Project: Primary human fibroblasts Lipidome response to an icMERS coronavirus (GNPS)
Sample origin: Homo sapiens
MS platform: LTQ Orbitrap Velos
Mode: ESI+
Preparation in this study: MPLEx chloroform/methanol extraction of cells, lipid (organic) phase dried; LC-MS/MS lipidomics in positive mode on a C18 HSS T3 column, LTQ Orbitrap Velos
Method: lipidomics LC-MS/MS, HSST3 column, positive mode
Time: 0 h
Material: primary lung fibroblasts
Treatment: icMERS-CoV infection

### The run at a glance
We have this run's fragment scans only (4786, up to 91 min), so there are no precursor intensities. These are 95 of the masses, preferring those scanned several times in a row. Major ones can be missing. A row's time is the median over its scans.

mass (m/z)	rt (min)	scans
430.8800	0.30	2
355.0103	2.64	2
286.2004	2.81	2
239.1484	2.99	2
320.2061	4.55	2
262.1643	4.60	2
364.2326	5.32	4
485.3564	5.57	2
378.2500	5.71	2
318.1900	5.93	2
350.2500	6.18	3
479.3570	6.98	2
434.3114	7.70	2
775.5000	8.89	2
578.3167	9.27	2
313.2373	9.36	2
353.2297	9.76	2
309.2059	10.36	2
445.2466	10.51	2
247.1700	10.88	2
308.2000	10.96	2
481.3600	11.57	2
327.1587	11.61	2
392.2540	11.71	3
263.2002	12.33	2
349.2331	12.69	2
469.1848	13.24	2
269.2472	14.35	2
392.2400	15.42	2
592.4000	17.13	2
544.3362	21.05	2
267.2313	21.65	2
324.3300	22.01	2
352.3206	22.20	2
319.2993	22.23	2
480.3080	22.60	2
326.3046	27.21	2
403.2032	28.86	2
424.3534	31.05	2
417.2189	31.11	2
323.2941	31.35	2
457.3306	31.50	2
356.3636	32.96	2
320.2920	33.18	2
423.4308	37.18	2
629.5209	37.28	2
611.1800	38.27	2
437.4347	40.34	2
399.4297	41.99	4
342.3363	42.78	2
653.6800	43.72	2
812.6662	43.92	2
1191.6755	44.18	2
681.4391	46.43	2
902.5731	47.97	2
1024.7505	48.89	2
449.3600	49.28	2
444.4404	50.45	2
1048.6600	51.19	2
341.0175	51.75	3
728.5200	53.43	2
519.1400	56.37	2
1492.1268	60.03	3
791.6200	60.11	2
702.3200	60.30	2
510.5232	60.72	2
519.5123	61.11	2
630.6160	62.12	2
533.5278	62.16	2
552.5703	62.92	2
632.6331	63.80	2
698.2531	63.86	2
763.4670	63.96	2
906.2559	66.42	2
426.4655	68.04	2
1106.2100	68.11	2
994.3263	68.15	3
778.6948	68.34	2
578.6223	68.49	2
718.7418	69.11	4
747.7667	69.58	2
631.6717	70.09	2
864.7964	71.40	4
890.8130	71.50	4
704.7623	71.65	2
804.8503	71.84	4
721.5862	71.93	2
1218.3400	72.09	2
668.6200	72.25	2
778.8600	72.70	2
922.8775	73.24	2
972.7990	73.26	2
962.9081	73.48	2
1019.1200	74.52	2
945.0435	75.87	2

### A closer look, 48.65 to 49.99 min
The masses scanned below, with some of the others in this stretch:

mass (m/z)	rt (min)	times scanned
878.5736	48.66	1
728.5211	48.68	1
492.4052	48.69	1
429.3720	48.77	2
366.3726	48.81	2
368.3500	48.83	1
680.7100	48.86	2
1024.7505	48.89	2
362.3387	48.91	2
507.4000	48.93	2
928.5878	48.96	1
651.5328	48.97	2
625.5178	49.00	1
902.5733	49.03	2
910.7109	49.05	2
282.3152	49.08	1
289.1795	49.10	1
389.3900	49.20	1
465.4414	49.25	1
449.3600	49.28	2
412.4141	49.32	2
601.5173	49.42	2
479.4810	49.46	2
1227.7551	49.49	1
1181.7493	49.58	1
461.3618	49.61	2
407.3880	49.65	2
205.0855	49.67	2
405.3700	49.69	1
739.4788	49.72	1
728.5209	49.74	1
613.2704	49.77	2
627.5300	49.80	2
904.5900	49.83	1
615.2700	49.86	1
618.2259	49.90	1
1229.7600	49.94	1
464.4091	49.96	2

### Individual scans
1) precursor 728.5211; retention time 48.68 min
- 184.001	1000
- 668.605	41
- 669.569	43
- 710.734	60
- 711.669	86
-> A weak lead: PC 32:3, C40H74NO8P, [M+H]+.

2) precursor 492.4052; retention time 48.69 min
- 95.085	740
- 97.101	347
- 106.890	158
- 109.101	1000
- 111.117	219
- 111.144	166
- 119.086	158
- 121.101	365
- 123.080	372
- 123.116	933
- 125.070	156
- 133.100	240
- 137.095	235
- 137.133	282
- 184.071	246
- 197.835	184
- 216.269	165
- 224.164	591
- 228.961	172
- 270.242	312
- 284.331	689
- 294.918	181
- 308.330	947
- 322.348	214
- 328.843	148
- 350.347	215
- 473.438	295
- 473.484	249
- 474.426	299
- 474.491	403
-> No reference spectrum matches. Formula candidates: C30H54NO4+ 0.46. Low-mass fragments fit 137.133 C10H17+, 123.116 C9H15+, 121.101 C9H13+, 119.086 C9H11+, 111.117 C8H15+, 109.101 C8H13+, 97.101 C7H13+, 95.085 C7H11+.

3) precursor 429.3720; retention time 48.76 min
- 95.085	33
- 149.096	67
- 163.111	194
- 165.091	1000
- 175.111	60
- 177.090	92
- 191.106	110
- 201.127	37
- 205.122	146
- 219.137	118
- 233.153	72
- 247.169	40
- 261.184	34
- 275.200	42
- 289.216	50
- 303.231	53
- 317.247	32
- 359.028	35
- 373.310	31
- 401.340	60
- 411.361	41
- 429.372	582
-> The ion is C29H49O2+.
Assigned peaks: 429.372 precursor | 411.361 C29H47O+ | 401.340 C27H45O2+ | 303.231 C20H31O2+ | 289.216 C19H29O2+ | 275.200 C18H27O2+ | 247.169 C16H23O2+ | 233.153 C15H21O2+ | 219.137 C14H19O2+ | 205.122 C13H17O2+ | 191.106 C12H15O2+ | 177.090 C11H13O2+ | 175.111 C12H15O+ | 165.091 C10H13O2+ | 163.111 C11H15O+ | 149.096 C10H13O+
Candidates for C29H48O2 [M+H]+, with the chance of each: Cc1c(C)c2c(c(C)c1O)C=CC(C)(CCCC(C)CCCC(C)CCCC(C)C)O2 27% | C=C(C)C(CCC(C)CCCC(C)C)CCC1(C)CCc2c(C)c(O)c(C)c(C)c2O1 4% | not listed 69%

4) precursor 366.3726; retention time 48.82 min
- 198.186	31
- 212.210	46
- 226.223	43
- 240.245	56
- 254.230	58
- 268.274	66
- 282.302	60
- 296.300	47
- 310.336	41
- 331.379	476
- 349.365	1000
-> The ion is C24H48NO+. This scan alone may not settle the call. Much of the strong signal is not assigned to this ion.

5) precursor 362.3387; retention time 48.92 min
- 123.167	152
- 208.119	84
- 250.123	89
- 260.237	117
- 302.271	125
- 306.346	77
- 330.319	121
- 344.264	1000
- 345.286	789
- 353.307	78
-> Best ion formula, uncertain: C24H44NO+. This scan alone may not settle the call.

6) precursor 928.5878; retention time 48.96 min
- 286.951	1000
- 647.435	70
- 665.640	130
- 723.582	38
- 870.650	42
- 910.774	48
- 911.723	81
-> Best ion formula, uncertain: C49H87NO13P+. This scan alone may not settle the call. Much of the strong signal is not assigned to this ion.

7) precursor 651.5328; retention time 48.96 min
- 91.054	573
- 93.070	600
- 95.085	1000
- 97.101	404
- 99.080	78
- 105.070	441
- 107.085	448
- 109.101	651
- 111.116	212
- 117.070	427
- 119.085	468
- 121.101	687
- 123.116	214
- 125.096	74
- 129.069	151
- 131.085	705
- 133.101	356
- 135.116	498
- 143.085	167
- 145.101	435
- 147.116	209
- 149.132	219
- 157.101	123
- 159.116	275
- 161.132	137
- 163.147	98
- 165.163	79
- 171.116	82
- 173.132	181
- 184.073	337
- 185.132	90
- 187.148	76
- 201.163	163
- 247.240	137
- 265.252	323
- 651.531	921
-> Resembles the [M+H-H2O]+ spectrum of DG 36:6 (m/z 595.4721); the precursor differs by +C4H8. (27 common, 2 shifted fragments) Ion formula C43H71O4+. Treat the relationship as a lead only.
Assigned peaks: 651.531 precursor | 201.163 C15H21+ | 187.148 C14H19+ | 185.132 C14H17+ | 173.132 C13H17+ | 171.116 C13H15+ | 165.163 C12H21+ | 163.147 C12H19+ | 161.132 C12H17+ | 159.116 C12H15+ | 149.132 C11H17+ | 147.116 C11H15+ | 145.101 C11H13+ | 143.085 C11H11+ | 135.116 C10H15+ | 133.101 C10H13+ | 131.085 C10H11+ | 123.116 C9H15+ | 121.101 C9H13+ | 119.085 C9H11+ | 117.070 C9H9+ | 111.116 C8H15+ | 109.101 C8H13+ | 107.085 C8H11+ | 105.070 C8H9+ | 97.101 C7H13+ | 95.085 C7H11+ | 93.070 C7H9+ | 91.054 C7H7+

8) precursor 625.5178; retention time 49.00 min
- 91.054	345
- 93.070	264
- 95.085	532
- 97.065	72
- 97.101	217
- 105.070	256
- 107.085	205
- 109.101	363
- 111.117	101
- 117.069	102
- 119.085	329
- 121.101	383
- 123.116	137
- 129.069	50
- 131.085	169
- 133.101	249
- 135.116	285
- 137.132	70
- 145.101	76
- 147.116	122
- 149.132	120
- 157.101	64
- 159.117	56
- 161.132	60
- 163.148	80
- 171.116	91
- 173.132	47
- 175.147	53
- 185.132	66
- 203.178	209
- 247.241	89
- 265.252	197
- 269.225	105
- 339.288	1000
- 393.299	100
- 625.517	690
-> The ion is best explained as C41H69O4+.
Assigned peaks: 625.517 precursor | 393.299 C24H41O4+ | 339.288 C21H39O3+ | 269.225 C20H29+ | 265.252 C18H33O+ | 247.241 C18H31+ | 203.178 C15H23+ | 185.132 C14H17+ | 175.147 C13H19+ | 173.132 C13H17+ | 171.116 C13H15+ | 163.148 C12H19+ | 161.132 C12H17+ | 159.117 C12H15+ | 157.101 C12H13+ | 149.132 C11H17+ | 147.116 C11H15+ | 145.101 C11H13+ | 137.132 C10H17+ | 135.116 C10H15+ | 133.101 C10H13+ | 131.085 C10H11+ | 129.069 C10H9+ | 123.116 C9H15+ | 121.101 C9H13+ | 119.085 C9H11+ | 117.069 C9H9+ | 111.117 C8H15+ | 109.101 C8H13+ | 107.085 C8H11+ | 105.070 C8H9+ | 97.101 C7H13+ | 97.065 C6H9O+ | 95.085 C7H11+ | 93.070 C7H9+ | 91.054 C7H7+

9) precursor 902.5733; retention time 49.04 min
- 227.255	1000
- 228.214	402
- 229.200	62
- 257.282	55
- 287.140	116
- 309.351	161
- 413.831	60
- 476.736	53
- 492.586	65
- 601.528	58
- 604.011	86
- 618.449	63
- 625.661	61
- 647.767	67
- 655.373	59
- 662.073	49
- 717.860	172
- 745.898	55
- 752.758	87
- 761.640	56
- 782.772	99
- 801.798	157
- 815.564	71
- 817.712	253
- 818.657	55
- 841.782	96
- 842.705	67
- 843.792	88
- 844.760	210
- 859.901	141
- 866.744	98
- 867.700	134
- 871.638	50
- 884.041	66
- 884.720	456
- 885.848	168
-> Best ion formula, uncertain: C47H85NO13P+. This ion alone may not settle the call. Much of the strong signal is not assigned to this ion.

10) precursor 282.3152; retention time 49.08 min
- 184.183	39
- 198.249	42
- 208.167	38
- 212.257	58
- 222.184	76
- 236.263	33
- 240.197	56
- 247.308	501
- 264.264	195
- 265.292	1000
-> Best ion formula, uncertain: C19H40N+. This scan alone may not settle the call.

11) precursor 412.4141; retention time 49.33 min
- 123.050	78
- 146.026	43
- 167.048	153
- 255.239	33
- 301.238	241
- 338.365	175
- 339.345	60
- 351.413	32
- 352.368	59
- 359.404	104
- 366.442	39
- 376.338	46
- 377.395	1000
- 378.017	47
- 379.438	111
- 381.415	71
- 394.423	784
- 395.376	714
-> Best ion formula, uncertain: C26H54NO2+. This scan alone may not settle the call. Much of the strong signal is not assigned to this ion.

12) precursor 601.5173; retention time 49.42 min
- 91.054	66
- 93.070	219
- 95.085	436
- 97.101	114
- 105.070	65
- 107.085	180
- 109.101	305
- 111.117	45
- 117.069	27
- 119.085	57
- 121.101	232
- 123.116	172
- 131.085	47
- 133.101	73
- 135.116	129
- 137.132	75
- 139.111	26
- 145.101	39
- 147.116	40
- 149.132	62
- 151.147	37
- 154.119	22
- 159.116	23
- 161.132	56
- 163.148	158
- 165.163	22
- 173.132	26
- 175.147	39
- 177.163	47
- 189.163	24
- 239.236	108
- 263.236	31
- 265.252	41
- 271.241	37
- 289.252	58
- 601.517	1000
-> Likely formula C39H70O5 ([M+H-H2O]+, ion C39H69O4+). Class: Glycerolipids.
Assigned peaks: 601.517 precursor | 289.252 C20H33O+ | 271.241 C20H31+ | 265.252 C18H33O+ | 263.236 C18H31O+ | 239.236 C16H31O+ | 189.163 C14H21+ | 177.163 C13H21+ | 175.147 C13H19+ | 173.132 C13H17+ | 165.163 C12H21+ | 163.148 C12H19+ | 161.132 C12H17+ | 159.116 C12H15+ | 151.147 C11H19+ | 149.132 C11H17+ | 147.116 C11H15+ | 145.101 C11H13+ | 139.111 C9H15O+ | 137.132 C10H17+ | 135.116 C10H15+ | 133.101 C10H13+ | 131.085 C10H11+ | 123.116 C9H15+ | 121.101 C9H13+ | 119.085 C9H11+ | 117.069 C9H9+ | 111.117 C8H15+ | 109.101 C8H13+ | 107.085 C8H11+ | 105.070 C8H9+ | 97.101 C7H13+ | 95.085 C7H11+ | 93.070 C7H9+ | 91.054 C7H7+

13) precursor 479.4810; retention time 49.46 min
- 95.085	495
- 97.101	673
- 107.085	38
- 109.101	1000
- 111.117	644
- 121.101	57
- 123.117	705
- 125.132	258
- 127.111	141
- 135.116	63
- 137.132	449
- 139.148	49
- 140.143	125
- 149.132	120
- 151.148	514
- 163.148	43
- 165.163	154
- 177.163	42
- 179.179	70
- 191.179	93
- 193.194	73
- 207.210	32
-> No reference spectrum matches. No confident formula. Low-mass fragments fit 165.163 C12H21+, 151.148 C11H19+, 149.132 C11H17+, 140.143 C9H18N+, 137.132 C10H17+, 135.116 C10H15+, 125.132 C9H17+, 123.117 C9H15+, 121.101 C9H13+, 111.117 C8H15+, 109.101 C8H13+, 97.101 C7H13+, 95.085 C7H11+.

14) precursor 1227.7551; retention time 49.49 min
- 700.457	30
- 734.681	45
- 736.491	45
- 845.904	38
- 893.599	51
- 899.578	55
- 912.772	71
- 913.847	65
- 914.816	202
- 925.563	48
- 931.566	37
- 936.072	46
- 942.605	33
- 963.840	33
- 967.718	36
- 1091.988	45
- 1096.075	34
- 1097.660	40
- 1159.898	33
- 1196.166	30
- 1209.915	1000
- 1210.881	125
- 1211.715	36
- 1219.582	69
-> Best ion formula, uncertain: C60H111N2O23+. This ion alone may not settle the call. Much of the strong signal is not assigned to this ion.

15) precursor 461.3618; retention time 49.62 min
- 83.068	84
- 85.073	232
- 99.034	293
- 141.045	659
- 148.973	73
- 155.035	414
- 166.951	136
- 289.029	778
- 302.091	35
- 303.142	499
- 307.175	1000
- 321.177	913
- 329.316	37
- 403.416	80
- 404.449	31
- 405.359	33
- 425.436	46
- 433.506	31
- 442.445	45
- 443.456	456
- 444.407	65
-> The ion is C29H49O4+. This scan alone may not settle the call. Much of the strong signal is not assigned to this ion.

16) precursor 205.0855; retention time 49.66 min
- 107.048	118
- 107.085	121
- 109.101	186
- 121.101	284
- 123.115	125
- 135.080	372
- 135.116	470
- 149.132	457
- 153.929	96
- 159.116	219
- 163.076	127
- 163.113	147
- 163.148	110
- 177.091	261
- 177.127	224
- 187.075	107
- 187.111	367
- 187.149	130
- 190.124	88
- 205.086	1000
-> The ion is C12H13O3+.

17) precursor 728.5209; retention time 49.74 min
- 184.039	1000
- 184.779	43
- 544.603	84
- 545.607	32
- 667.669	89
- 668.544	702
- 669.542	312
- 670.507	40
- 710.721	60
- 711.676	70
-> Best ion formula, uncertain: C40H75NO8P+. This scan alone may not settle the call.

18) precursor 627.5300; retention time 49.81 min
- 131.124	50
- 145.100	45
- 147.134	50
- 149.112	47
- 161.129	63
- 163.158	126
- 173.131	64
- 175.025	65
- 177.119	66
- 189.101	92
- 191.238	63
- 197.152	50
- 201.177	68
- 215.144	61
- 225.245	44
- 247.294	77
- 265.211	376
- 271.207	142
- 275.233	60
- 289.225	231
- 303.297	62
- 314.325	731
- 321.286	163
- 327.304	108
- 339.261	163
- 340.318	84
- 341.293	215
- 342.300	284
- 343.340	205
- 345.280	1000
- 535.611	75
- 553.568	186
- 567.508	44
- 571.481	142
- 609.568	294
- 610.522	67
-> The ion is C41H71O4+. This scan alone may not settle the call.

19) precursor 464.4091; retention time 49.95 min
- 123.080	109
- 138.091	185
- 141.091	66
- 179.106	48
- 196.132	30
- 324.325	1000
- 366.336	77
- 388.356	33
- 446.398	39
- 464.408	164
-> Likely formula C29H53NO3 ([M+H]+, ion C29H54NO3+).
Assigned peaks: 464.408 precursor | 366.336 C23H44NO2+ | 324.325 C21H42NO+ | 179.106 C11H15O2+ | 141.091 C8H13O2+ | 138.091 C8H12NO+ | 123.080 C8H11O+

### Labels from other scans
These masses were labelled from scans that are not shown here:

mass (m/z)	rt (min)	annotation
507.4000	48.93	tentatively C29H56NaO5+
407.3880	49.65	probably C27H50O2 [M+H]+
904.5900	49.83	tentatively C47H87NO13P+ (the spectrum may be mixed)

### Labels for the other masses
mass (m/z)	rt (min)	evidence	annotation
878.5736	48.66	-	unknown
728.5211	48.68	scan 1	tentatively PC 32:3, C40H74NO8P [M+H]+
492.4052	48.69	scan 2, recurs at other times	unknown (perhaps background, or a peak's tail)
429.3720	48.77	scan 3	C29H49O2+
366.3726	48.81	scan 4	probably C24H48NO+ (the spectrum may be mixed)
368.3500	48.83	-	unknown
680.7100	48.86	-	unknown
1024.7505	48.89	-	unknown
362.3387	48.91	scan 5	tentatively C24H44NO+
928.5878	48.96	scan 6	tentatively C49H87NO13P+ (the spectrum may be mixed)
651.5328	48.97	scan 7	C43H71O4+
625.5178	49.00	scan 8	C41H69O4+
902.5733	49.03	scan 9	tentatively C47H85NO13P+ (the spectrum may be mixed)
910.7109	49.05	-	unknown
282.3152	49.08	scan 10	tentatively C19H40N+
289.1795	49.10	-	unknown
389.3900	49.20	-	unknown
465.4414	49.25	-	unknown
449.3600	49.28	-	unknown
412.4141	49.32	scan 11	tentatively C26H54NO2+ (the spectrum may be mixed)
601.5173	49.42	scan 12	probably C39H70O5 [M+H-H2O]+
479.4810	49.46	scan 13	unknown
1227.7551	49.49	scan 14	tentatively C60H111N2O23+ (the spectrum may be mixed)
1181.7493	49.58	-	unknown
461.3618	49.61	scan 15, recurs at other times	probably C29H49O4+ (the spectrum may be mixed) (perhaps background, or a peak's tail)
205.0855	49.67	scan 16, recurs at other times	probably C12H13O3+ (perhaps background, or a peak's tail)
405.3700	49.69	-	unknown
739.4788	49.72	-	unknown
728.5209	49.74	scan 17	tentatively C40H75NO8P+
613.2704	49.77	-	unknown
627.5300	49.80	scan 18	probably C41H71O4+
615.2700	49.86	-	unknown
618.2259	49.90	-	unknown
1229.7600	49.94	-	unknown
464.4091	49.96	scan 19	probably C29H53NO3 [M+H]+